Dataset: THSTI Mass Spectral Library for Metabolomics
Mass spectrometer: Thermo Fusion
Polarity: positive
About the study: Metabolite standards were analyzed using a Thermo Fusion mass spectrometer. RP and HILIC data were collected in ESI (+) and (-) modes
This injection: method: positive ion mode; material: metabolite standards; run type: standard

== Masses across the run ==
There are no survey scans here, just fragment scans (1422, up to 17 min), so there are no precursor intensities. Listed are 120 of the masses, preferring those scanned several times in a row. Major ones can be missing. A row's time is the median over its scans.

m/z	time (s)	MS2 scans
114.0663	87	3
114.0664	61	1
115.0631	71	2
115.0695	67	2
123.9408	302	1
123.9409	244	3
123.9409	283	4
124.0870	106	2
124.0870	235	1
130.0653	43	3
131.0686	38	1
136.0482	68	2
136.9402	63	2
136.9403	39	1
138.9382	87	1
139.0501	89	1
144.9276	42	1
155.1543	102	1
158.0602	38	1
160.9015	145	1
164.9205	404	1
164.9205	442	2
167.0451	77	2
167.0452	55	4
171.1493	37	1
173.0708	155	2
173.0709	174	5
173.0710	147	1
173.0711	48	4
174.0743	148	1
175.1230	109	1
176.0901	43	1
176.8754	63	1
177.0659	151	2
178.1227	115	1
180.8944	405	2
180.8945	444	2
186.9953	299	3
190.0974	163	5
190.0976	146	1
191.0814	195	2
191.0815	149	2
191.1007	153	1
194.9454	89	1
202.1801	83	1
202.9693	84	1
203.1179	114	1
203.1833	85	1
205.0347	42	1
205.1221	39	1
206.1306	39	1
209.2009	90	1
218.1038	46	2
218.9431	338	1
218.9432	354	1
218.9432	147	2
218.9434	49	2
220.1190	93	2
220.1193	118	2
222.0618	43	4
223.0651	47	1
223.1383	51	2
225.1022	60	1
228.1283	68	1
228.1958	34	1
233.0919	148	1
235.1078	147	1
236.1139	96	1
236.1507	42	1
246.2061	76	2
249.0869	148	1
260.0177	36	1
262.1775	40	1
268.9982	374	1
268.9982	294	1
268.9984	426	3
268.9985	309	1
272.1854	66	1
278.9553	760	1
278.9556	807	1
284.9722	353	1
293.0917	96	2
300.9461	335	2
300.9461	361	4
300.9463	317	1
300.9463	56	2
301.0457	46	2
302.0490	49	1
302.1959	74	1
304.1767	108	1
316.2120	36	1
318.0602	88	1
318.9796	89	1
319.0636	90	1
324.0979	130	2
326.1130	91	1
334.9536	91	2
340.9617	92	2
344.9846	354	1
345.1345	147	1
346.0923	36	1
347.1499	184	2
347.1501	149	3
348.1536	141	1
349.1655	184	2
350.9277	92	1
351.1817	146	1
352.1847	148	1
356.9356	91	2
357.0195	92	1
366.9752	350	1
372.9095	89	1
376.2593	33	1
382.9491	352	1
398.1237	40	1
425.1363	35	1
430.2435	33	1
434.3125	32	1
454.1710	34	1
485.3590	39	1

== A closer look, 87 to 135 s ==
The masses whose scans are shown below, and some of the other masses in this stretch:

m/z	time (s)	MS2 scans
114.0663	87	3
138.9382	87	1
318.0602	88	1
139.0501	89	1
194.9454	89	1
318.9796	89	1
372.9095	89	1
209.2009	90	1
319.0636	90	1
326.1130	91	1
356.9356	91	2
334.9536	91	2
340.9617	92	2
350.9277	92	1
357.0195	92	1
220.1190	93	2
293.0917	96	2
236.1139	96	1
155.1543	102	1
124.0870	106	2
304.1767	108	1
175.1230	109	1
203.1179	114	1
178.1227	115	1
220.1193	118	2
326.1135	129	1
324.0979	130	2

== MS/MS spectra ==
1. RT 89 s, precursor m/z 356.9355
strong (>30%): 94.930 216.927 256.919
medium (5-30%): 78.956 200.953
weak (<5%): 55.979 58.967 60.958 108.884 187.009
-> Reads as inorganic or metal-containing ion. Estimated probability 0.80.

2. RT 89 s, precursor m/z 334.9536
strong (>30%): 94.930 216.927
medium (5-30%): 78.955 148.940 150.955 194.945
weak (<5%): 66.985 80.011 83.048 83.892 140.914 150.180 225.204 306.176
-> Reads as inorganic or metal-containing ion. Estimated probability 0.80.

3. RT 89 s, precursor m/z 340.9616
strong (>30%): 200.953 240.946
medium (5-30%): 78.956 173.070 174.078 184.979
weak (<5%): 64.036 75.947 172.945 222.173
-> Reads as inorganic or metal-containing ion. Estimated probability 0.80.

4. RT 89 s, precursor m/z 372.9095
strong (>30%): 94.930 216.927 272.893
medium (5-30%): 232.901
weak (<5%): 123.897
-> Reads as inorganic or metal-containing ion. Estimated probability 0.65.

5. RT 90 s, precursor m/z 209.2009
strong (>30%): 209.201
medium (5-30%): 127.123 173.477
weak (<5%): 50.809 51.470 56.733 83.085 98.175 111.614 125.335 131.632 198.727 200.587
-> C13H25N2+; most likely C13H24N2 as [M+H]+. No structure assigned.

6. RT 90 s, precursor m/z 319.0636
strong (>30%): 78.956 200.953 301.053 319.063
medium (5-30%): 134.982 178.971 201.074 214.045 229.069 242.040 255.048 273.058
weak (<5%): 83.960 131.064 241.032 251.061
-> Best ion formula, uncertain: C15H12NO7+. The selected precursor is its M+1 isotope peak.

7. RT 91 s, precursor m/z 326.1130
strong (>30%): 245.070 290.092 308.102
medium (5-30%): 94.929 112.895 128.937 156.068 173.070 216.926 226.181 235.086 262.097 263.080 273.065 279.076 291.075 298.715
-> Best ion formula, uncertain: C17H16N3O4+. Estimated probability 0.79.
Peak assignments:
  308.102 C17H14N3O3+ (loss of H2O)
  291.075 C17H11N2O3+ (loss of H2O + NH3)
  290.092 C17H12N3O2+ (loss of 2 H2O)
  279.076 C16H11N2O3+ (loss of CH5NO)
  273.065 C17H9N2O2+ (loss of 2 H2O + NH3)
  263.080 C16H11N2O2+ (loss of CH5NO2)
  262.097 C16H12N3O+ (loss of CH2O2 + H2O)
  245.070 C16H9N2O+
  235.086 C15H11N2O+ (loss of C2H5NO3)
  173.070 C10H9N2O+ (loss of C7H7NO3)

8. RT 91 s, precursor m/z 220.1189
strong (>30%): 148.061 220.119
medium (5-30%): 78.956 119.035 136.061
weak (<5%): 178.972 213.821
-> Tentatively Zeatin, CC(=CCNc1nc[nH]c2ncnc1-2)CO (C10H13N5O, [M+H]+). Estimated probability 0.55. Class: Imidazopyrimidines.
Ranked candidates for C10H13N5O [M+H]+:
  Zeatin, CC(=CCNc1nc[nH]c2ncnc1-2)CO (0.55)
  3-ethyl-1-(7H-purin-6-yl)azetidin-3-ol, CCC1(O)CN(c2ncnc3nc[nH]c23)C1 (0.09)
  not listed (0.36)
Peak assignments:
  220.119 precursor
  148.061 C6H6N5+ (loss of C4H8O)
  136.061 C5H6N5+ (loss of C5H8O)
  119.035 C5H3N4+ (loss of C5H11NO)

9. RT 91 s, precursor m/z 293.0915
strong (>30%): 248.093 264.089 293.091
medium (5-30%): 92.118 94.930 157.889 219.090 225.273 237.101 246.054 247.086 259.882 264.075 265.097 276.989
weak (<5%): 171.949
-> C17H13N2O3+; most likely C17H12N2O3 as [M+H]+. No structure assigned. Estimated probability 0.78.
Ranked candidates for C17H12N2O3 [M+H]+:
  OCc1ccc2nc(-c3ccco3)c(-c3ccco3)nc2c1 (in silico) (0.10)
  not listed (0.90)
Peak assignments:
  293.091 precursor
  265.097 C16H13N2O2+ (loss of CO)
  264.089 C16H12N2O2+•
  248.093 C16H12N2O+•
  247.086 C16H11N2O+ (loss of CH2O2)
  237.101 C15H13N2O+ (loss of C2O2)

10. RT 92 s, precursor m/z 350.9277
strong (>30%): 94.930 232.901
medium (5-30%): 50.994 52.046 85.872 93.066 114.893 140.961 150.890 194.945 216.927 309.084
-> Reads as inorganic or metal-containing ion. Estimated probability 0.65.

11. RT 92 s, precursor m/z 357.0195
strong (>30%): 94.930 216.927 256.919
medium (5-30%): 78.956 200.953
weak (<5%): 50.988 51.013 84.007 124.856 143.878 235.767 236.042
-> Reads as inorganic or metal-containing ion. Estimated probability 0.65.

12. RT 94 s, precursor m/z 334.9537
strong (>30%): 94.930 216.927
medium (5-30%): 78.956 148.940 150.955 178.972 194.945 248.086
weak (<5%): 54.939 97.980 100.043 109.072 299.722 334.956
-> Reads as inorganic or metal-containing ion. Estimated probability 0.80.

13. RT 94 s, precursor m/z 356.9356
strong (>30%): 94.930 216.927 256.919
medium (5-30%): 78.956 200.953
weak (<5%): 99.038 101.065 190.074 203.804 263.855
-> Reads as inorganic or metal-containing ion. Estimated probability 0.80.

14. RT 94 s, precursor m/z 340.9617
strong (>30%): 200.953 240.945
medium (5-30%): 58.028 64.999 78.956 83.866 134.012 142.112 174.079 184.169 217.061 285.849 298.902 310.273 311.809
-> Reads as inorganic or metal-containing ion. Estimated probability 0.80.

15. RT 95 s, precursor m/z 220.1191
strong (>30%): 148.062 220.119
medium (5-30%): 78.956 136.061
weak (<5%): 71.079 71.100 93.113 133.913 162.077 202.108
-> Ion formula C10H14N5O+; adduct and structure open. Estimated probability 1.00. Class: Imidazopyrimidines.
Peak assignments:
  220.119 precursor
  202.108 C10H12N5+ (loss of H2O)
  162.077 C7H8N5+ (loss of C3H6O)
  148.062 C6H6N5+ (loss of C4H8O)
  136.061 C5H6N5+ (loss of C5H8O)

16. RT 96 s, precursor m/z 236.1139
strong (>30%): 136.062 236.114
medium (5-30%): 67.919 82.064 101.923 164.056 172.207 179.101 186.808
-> C10H14N5O2+; most likely C10H13N5O2 as [M+H]+. No structure assigned. Estimated probability 0.87.
Ranked candidates for C10H13N5O2 [M+H]+:
  2',3'-Dideoxyadenosine, Nc1ncnc2c1ncn2C1CCC(CO)O1 (0.34)
  2',5'-Dideoxyadenosine, CC1OC(n2cnc3c(N)ncnc32)CC1O (0.03)
  not listed (0.63)
Peak assignments:
  236.114 precursor
  164.056 C6H6N5O+ (loss of C4H8O)
  136.062 C5H6N5+ (loss of C5H8O2)
  82.064 C5H8N+ (loss of C5H6N4O2)

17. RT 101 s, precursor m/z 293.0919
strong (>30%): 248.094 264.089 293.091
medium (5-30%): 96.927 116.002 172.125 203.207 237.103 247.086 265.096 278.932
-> C17H13N2O3+; most likely C17H12N2O3 as [M+H]+. No structure assigned. Estimated probability 0.80.
Ranked candidates for C17H12N2O3 [M+H]+:
  OCc1ccc2nc(-c3ccco3)c(-c3ccco3)nc2c1 (in silico) (0.10)
  not listed (0.90)
Peak assignments:
  293.091 precursor
  265.096 C16H13N2O2+ (loss of CO)
  264.089 C16H12N2O2+•
  248.094 C16H12N2O+•
  247.086 C16H11N2O+ (loss of CH2O2)
  237.103 C15H13N2O+ (loss of C2O2)

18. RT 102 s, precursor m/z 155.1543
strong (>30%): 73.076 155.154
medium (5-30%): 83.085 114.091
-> Ion formula C9H19N2+; adduct and structure open. Estimated probability 0.99. Class: Organonitrogen compounds.
Ranked candidates for C9H18N2 [M+H]+:
  N'-cyclohexyl-N,N-dimethylmethanimidamide, CN(C)C=NC1CCCCC1 (0.14)
  N'-cyclohexylpropanimidamide, CCC(N)=NC1CCCCC1 (0.11)
  N-cyclohexyl-N-methylethanimidamide, CC(=N)N(C)C1CCCCC1 (0.03)
  not listed (0.72)
Peak assignments:
  155.154 precursor
  83.085 C6H11+ (loss of C3H8N2)
  73.076 C3H9N2+ (loss of C6H10)

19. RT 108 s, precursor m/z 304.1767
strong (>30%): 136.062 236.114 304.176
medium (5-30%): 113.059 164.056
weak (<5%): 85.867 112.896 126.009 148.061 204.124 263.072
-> C15H22N5O2+; most likely C15H21N5O2 as [M+H]+. No structure assigned. Estimated probability 0.76.
Ranked candidates for C15H21N5O2 [M+H]+:
  CC(C)=CCNc1ncnc2c1ncn2C1CCC(CO)O1 (0.20)
  CC(C)=CCNc1ncnc2c1ncn2C1OC(C)CC1O (in silico) (0.03)
  not listed (0.77)
Peak assignments:
  304.176 precursor
  236.114 C10H14N5O2+ (loss of C5H8)
  204.124 C10H14N5+ (loss of C5H8O2)
  164.056 C6H6N5O+ (loss of C9H16O)
  148.061 C6H6N5+ (loss of C9H16O2)
  136.062 C5H6N5+ (loss of C10H16O2)
  113.059 C6H9O2+ (loss of C9H13N5)

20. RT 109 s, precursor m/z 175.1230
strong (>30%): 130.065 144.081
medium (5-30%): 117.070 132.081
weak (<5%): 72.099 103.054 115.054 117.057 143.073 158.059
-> C11H15N2+; most likely C11H14N2 as [M+H]+. No structure assigned. Estimated probability 0.94.
Peak assignments:
  144.081 C10H10N+ (loss of CH5N)
  132.081 C9H10N+ (loss of C2H5N)
  130.065 C9H8N+ (loss of C2H7N)
  117.070 C9H9+ (loss of C2H6N2)
  115.054 C9H7+ (loss of C2H8N2)

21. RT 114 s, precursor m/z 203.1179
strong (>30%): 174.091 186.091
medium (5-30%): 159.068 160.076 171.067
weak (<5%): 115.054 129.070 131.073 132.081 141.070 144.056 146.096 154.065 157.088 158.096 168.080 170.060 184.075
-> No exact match. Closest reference: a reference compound, COc1cc2c(cn1)C1NCCC1CC2 ([M+H]+ 205.1335), shifted by -2.0157 (-H2). Likely C12H14N2O, observed as [M+H]+. The link is tentative.
Peak assignments:
  186.091 C12H12NO+ (loss of NH3)
  174.091 C11H12NO+ (loss of CH3N)
  171.067 C11H9NO+•
  160.076 C10H10NO+ (loss of C2H5N)
  159.068 C10H9NO+•
  158.096 C11H12N+ (loss of CH3NO)
  132.081 C9H10N+ (loss of C3H5NO)
  129.070 C10H9+ (loss of C2H6N2O)

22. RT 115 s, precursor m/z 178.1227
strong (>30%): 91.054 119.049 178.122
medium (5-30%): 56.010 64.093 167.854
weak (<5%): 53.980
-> Ion formula C11H16NO+; adduct and structure open. Estimated probability 1.00.
Peak assignments:
  178.122 precursor
  119.049 C8H7O+ (loss of C3H9N)
  91.054 C7H7+ (loss of C4H9NO)

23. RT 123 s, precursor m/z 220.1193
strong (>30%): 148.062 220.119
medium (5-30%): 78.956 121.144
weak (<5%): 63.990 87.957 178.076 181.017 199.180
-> Tentatively Zeatin, CC(=CCNc1nc[nH]c2ncnc1-2)CO (C10H13N5O, [M+H]+). Estimated probability 0.61.
Ranked candidates for C10H13N5O [M+H]+:
  Zeatin, CC(=CCNc1nc[nH]c2ncnc1-2)CO (0.61)
  not listed (0.39)
Peak assignments:
  220.119 precursor
  148.062 C6H6N5+ (loss of C4H8O)

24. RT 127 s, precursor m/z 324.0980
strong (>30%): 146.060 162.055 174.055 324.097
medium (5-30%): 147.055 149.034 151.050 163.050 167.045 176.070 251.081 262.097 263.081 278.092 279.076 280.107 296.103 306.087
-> Ion formula C17H14N3O4+; adduct and structure open. Estimated probability 1.00.
Peak assignments:
  324.097 precursor
  306.087 C17H12N3O3+ (loss of H2O)
  296.103 C16H14N3O3+ (loss of CO)
  280.107 C16H14N3O2+ (loss of CO2)
  279.076 C16H11N2O3+ (loss of CH3NO)
  278.092 C16H12N3O2+ (loss of CH2O2)
  263.081 C16H11N2O2+ (loss of CH3NO2)
  262.097 C16H12N3O+ (loss of CH2O3)
  251.081 C15H11N2O2+ (loss of C2H3NO2)
  176.070 C10H10NO2+ (loss of C7H4N2O2)
  174.055 C10H8NO2+ (loss of C7H6N2O2)
  167.045 C7H7N2O3+ (loss of C10H7NO)
  163.050 C8H7N2O2+ (loss of C9H7NO2)
  162.055 C9H8NO2+ (loss of C8H6N2O2)
  151.050 C7H7N2O2+ (loss of C10H7NO2)
  149.034 C7H5N2O2+ (loss of C10H9NO2)
  147.055 C8H7N2O+ (loss of C9H7NO3)
  146.060 C9H8NO+ (loss of C8H6N2O3)

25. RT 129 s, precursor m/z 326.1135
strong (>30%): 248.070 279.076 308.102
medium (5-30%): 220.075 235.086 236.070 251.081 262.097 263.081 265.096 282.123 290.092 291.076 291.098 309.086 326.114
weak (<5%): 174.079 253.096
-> C17H16N3O4+; most likely C17H15N3O4 as [M+H]+. No structure assigned. Estimated probability 0.84.
Peak assignments:
  326.114 precursor
  309.086 C17H13N2O4+ (loss of NH3)
  308.102 C17H14N3O3+ (loss of H2O)
  291.076 C17H11N2O3+ (loss of H2O + NH3)
  290.092 C17H12N3O2+ (loss of 2 H2O)
  282.123 C16H16N3O2+ (loss of CO2)
  279.076 C16H11N2O3+ (loss of CH5NO)
  265.096 C16H13N2O2+ (loss of CH3NO2)
  263.081 C16H11N2O2+ (loss of CH5NO2)
  262.097 C16H12N3O+ (loss of CH2O2 + H2O)
  253.096 C15H13N2O2+ (loss of C2H3NO2)
  251.081 C15H11N2O2+ (loss of C2H5NO2)
  248.070 C16H10NO2+ (loss of CH6N2O2)
  236.070 C15H10NO2+ (loss of C2H6N2O2)
  235.086 C15H11N2O+ (loss of C2H5NO3)
  220.075 C15H10NO+ (loss of C2H6N2O3)

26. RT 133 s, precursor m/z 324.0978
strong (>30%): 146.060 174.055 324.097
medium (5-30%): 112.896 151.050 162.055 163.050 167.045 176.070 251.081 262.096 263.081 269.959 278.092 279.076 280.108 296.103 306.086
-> Ion formula C17H14N3O4+; adduct and structure open. Estimated probability 1.00.
Peak assignments:
  324.097 precursor
  306.086 C17H12N3O3+ (loss of H2O)
  296.103 C16H14N3O3+ (loss of CO)
  280.108 C16H14N3O2+ (loss of CO2)
  279.076 C16H11N2O3+ (loss of CH3NO)
  278.092 C16H12N3O2+ (loss of CH2O2)
  263.081 C16H11N2O2+ (loss of CH3NO2)
  262.096 C16H12N3O+ (loss of CH2O3)
  251.081 C15H11N2O2+ (loss of C2H3NO2)
  176.070 C10H10NO2+ (loss of C7H4N2O2)
  174.055 C10H8NO2+ (loss of C7H6N2O2)
  167.045 C7H7N2O3+ (loss of C10H7NO)
  163.050 C8H7N2O2+ (loss of C9H7NO2)
  162.055 C9H8NO2+ (loss of C8H6N2O2)
  151.050 C7H7N2O2+ (loss of C10H7NO2)
  146.060 C9H8NO+ (loss of C8H6N2O3)

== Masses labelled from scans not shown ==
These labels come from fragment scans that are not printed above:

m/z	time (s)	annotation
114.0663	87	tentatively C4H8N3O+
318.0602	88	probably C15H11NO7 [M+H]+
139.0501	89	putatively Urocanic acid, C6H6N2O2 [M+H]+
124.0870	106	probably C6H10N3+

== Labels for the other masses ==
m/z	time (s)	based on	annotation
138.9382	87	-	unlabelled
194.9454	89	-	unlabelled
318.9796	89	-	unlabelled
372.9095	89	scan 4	probably an inorganic or metal-containing ion
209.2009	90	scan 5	probably C13H24N2 [M+H]+
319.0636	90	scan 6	perhaps an isotope peak of C15H12NO7+
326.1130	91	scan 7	tentatively C17H16N3O4+
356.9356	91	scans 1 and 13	probably an inorganic or metal-containing ion
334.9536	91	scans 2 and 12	probably an inorganic or metal-containing ion
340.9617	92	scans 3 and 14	probably an inorganic or metal-containing ion
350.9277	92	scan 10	probably an inorganic or metal-containing ion
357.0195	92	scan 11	probably an inorganic or metal-containing ion
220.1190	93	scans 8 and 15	tentatively Zeatin, C10H13N5O [M+H]+
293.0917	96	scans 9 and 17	probably C17H12N2O3 [M+H]+
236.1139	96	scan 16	probably C10H13N5O2 [M+H]+
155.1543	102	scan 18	C9H19N2+
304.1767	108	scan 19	probably C15H21N5O2 [M+H]+
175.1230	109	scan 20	probably C11H14N2 [M+H]+
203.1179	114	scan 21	probably C12H14N2O [M+H]+
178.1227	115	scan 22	C11H16NO+
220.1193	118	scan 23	tentatively Zeatin, C10H13N5O [M+H]+
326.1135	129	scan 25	probably C17H15N3O4 [M+H]+
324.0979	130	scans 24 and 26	C17H14N3O4+